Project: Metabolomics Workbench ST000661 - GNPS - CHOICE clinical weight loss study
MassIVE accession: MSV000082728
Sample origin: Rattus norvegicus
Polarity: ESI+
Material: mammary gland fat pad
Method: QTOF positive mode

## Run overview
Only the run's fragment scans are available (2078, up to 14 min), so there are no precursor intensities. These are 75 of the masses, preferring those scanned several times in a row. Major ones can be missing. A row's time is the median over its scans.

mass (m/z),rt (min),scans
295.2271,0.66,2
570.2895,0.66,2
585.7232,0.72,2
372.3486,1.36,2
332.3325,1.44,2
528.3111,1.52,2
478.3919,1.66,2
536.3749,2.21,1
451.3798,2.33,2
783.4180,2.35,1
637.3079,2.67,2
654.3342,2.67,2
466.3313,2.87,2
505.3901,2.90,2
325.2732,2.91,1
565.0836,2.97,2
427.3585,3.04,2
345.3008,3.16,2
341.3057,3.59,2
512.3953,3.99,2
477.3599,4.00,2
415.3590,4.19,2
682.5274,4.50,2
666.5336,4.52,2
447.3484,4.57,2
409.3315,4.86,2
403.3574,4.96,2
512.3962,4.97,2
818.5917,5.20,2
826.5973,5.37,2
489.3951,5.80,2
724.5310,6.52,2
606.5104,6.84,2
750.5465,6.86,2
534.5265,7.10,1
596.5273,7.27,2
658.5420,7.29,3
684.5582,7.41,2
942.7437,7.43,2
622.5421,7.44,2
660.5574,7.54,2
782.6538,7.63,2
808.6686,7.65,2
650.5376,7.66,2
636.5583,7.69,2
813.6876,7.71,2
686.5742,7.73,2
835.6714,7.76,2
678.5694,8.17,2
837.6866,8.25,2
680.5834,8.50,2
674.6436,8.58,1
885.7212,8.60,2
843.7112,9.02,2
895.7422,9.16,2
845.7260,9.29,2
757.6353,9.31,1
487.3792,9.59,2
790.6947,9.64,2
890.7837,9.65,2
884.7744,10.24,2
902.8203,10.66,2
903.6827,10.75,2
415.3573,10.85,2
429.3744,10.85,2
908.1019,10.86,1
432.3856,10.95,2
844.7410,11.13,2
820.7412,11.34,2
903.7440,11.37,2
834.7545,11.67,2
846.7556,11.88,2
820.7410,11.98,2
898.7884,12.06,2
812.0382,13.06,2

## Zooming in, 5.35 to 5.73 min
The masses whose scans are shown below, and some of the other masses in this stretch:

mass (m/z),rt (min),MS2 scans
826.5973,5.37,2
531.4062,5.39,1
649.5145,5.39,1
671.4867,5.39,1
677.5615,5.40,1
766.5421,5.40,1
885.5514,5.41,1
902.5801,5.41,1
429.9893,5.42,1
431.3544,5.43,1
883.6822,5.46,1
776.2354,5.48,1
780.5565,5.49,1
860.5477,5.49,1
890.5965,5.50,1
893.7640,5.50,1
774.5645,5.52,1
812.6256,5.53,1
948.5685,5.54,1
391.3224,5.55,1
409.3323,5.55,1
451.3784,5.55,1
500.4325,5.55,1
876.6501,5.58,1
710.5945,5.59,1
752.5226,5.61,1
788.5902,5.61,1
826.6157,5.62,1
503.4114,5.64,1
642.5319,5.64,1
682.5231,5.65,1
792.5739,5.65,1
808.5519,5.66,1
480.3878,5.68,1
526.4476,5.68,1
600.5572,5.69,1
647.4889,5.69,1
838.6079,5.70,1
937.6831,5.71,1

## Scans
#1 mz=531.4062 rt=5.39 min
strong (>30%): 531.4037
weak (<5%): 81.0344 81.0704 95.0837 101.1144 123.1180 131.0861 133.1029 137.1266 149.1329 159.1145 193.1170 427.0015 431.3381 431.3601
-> Tentative composition C33H55O5+.

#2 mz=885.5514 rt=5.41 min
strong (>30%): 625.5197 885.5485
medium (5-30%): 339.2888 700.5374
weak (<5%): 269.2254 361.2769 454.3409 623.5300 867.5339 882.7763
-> C47H82O13P+; most likely C47H81O13P as [M+H]+. No structure assigned. Class: Glycerophospholipids.
Peak assignments:
  339.2888 C21H39O3+
  885.5485 precursor

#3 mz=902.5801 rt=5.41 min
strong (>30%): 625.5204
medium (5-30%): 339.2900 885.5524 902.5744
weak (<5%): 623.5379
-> Elutes with scan 2, and together they fit one molecule, C47H81O13P, as [M+H]+ there and [M+NH4]+ here. That would make the ion C47H85NO13P+.
Peak assignments:
  339.2900 C21H39O3+
  885.5524 C47H82O13P+ (NH3 lost)
  902.5744 precursor

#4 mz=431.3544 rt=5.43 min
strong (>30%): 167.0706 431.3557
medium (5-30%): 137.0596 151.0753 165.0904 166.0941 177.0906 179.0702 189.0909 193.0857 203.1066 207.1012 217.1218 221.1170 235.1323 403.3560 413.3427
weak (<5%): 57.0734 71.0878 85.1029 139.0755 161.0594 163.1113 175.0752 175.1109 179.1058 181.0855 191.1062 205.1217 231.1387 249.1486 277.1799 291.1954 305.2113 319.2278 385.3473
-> The ion is C28H47O3+.
Peak assignments:
  137.0596 C8H9O2+
  151.0753 C9H11O2+
  161.0594 C10H9O2+
  167.0706 C9H11O3+
  175.0752 C11H11O2+
  177.0906 C11H13O2+
  179.0702 C10H11O3+
  181.0855 C10H13O3+
  189.0909 C12H13O2+
  191.1062 C12H15O2+
  193.0857 C11H13O3+
  203.1066 C13H15O2+
  207.1012 C12H15O3+
  217.1218 C14H17O2+
  221.1170 C13H17O3+
  235.1323 C14H19O3+
  385.3473 C27H45O+ (CH2O2 lost)
  403.3560 C27H47O2+ (CO lost)
  413.3427 C28H45O2+ (H2O lost)
  431.3557 precursor

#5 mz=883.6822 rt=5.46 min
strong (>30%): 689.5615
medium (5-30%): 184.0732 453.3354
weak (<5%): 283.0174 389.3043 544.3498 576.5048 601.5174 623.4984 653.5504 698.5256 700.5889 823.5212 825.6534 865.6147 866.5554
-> The ion is C56H92NaO6+. Another ion of the same compound would help confirm this.
Peak assignments:
  689.5615 C48H74NaO+

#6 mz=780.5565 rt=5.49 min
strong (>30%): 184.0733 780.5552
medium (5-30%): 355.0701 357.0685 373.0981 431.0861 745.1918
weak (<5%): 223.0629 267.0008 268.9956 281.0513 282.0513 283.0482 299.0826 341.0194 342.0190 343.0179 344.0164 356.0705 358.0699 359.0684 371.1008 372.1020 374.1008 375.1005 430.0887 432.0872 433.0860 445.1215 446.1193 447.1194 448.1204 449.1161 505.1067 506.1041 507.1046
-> Lipid: PC 36:5 (C44H78NO8P, [M+H]+).
Peak assignments:
  184.0733 C5H15NO4P+
  299.0826 C17H16O3P+
  780.5552 precursor

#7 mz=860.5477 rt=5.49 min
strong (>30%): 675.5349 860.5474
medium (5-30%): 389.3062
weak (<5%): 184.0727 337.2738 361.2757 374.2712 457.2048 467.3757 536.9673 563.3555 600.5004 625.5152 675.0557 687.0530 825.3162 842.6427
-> PS 42:8, C48H78NO10P, [M+H]+; phosphatidylserine by its class-specific fragments.
Peak assignments:
  389.3062 C25H41O3+
  860.5474 precursor

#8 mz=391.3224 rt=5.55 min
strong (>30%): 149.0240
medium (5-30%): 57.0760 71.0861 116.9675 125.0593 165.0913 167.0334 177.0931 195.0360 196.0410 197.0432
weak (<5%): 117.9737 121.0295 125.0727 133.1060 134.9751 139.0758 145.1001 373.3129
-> Tentative composition C23H44NaO3+. Another ion of the same compound would help confirm this.

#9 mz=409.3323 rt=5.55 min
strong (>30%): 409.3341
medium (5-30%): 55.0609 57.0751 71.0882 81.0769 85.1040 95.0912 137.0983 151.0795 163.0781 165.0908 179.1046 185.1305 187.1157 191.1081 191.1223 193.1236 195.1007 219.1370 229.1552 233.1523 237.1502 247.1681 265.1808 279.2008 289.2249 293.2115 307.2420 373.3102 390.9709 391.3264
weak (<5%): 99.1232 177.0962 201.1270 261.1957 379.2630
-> Tentative composition C25H45O4+.

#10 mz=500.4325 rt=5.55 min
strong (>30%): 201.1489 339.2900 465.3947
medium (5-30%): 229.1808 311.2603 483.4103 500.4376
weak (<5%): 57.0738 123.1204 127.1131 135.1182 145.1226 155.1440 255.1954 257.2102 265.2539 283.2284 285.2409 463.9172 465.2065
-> Fragments are those of a diacylglycerol. Mass fits DG 8:0_18:1, C29H54O5, as [M+NH4]+.
Peak assignments:
  201.1489 C11H21O3+
  229.1808 C13H25O3+
  311.2603 C19H35O3+
  339.2900 C21H39O3+
  465.3947 C29H53O4+ (H2O + NH3 lost)
  500.4376 precursor

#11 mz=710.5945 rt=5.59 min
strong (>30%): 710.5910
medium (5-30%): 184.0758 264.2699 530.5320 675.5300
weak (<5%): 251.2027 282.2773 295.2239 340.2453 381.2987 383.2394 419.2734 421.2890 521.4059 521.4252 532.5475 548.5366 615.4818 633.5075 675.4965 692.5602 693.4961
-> C42H80NO7+; most likely C42H81NO8 as [M+H-H2O]+. No structure assigned.
Peak assignments:
  184.0758 C12H10NO+
  251.2027 C16H27O2+
  264.2699 C18H34N+
  530.5320 C36H68NO+
  532.5475 C36H70NO+
  633.5075 C39H69O6+
  692.5602 C42H76O7+•
  710.5910 precursor

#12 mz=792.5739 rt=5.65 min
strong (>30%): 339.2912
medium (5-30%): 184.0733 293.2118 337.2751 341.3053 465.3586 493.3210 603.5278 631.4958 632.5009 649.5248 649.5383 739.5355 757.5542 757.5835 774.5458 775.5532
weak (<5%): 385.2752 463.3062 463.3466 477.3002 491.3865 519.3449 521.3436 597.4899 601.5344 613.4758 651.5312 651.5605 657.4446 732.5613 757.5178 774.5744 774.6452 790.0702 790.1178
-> Tentative composition C42H83NO10P+.
Peak assignments:
  184.0733 C5H15NO4P+
  293.2118 C18H29O3+
  337.2751 C21H37O3+
  339.2912 C21H39O3+
  341.3053 C21H41O3+
  465.3586 C28H49O5+
  631.4958 C39H67O6+
  775.5532 C42H80O10P+ (NH3 lost)

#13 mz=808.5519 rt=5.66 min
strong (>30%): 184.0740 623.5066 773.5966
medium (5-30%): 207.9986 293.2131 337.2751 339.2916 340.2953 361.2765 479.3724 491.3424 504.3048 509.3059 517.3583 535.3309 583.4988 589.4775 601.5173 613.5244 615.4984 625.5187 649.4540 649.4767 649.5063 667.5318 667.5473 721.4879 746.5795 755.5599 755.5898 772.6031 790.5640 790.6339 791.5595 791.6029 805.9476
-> Tentative composition C45H79NO9P+. Class: Glycerophospholipids.
Peak assignments:
  184.0740 C5H15NO4P+
  293.2131 C18H29O3+
  337.2751 C21H37O3+
  339.2916 C21H39O3+
  361.2765 C23H37O3+
  479.3724 C29H51O5+
  509.3059 C28H46O6P+
  589.4775 C37H66O3P+
  615.4984 C39H67O5+
  649.4767 C42H66O3P+
  667.5318 C43H71O5+

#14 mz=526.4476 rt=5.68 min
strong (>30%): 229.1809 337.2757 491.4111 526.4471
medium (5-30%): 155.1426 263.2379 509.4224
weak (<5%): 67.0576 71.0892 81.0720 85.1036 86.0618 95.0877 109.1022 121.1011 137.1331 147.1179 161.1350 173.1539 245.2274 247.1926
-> The fragments point to diacylglycerol: DG 10:0_18:2, C31H56O5, [M+NH4]+.
Peak assignments:
  155.1426 C10H19O+
  229.1809 C13H25O3+
  263.2379 C18H31O+
  337.2757 C21H37O3+
  491.4111 C31H55O4+ (H2O + NH3 lost)
  509.4224 C31H57O5+ (NH3 lost)
  526.4471 precursor

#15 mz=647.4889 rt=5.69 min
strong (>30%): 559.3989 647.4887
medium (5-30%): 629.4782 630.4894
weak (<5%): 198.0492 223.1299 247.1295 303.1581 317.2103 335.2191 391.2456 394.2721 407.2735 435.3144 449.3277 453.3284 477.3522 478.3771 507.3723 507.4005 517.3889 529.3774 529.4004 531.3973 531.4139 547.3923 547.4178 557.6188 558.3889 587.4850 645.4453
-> C37H68NaO7+; most likely C37H68O7 as [M+Na]+. No structure assigned. A better scan would help confirm this.
Peak assignments:
  335.2191 C18H32NaO4+
  559.3989 C32H56NaO6+ (C5H12O lost)
  629.4782 C37H66NaO6+ (H2O lost)
  647.4887 precursor

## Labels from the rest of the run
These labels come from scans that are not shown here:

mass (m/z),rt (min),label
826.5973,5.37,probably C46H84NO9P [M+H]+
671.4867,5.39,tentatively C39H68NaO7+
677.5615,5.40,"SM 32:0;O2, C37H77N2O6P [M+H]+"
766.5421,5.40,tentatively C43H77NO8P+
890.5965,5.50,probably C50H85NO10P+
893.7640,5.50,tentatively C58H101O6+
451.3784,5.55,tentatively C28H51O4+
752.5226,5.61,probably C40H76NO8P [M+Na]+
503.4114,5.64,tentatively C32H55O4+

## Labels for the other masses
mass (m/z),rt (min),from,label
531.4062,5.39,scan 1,tentatively C33H55O5+
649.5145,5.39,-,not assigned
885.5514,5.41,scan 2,probably C47H81O13P [M+H]+
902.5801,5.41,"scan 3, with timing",probably [M+NH4]+ of the molecule that gives 885.5514 (C47H81O13P)
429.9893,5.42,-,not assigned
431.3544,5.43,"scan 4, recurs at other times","C28H47O3+ (perhaps background, or a peak's tail)"
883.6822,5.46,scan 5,probably C56H92NaO6+
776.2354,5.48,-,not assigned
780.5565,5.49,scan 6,"PC 36:5, C44H78NO8P [M+H]+"
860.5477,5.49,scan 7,"PS 42:8, C48H78NO10P [M+H]+"
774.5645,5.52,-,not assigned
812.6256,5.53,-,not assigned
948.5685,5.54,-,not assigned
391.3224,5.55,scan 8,tentatively C23H44NaO3+
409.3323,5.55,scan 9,tentatively C25H45O4+
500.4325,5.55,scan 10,"DG 8:0_18:1, C29H54O5 [M+NH4]+"
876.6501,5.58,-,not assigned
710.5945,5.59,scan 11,probably C42H81NO8 [M+H-H2O]+
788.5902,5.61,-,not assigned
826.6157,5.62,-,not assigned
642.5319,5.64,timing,probably [M+NH4]+ of the molecule that gives 647.4889 (C37H68O7)
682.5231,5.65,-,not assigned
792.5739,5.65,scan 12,tentatively C42H83NO10P+
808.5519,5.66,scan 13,tentatively C45H79NO9P+
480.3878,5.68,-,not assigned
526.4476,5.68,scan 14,"DG 10:0_18:2, C31H56O5 [M+NH4]+"
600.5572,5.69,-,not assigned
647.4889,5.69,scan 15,probably C37H68O7 [M+Na]+
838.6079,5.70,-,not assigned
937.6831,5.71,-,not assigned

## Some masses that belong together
- At 5.41 min, 2 masses probably come from one molecule, C47H81O13P: 885.5514 [M+H]+ and 902.5801 [M+NH4]+.
- At 5.69 min, 2 masses probably come from one molecule, C37H68O7: 647.4889 [M+Na]+ and 642.5319 [M+NH4]+.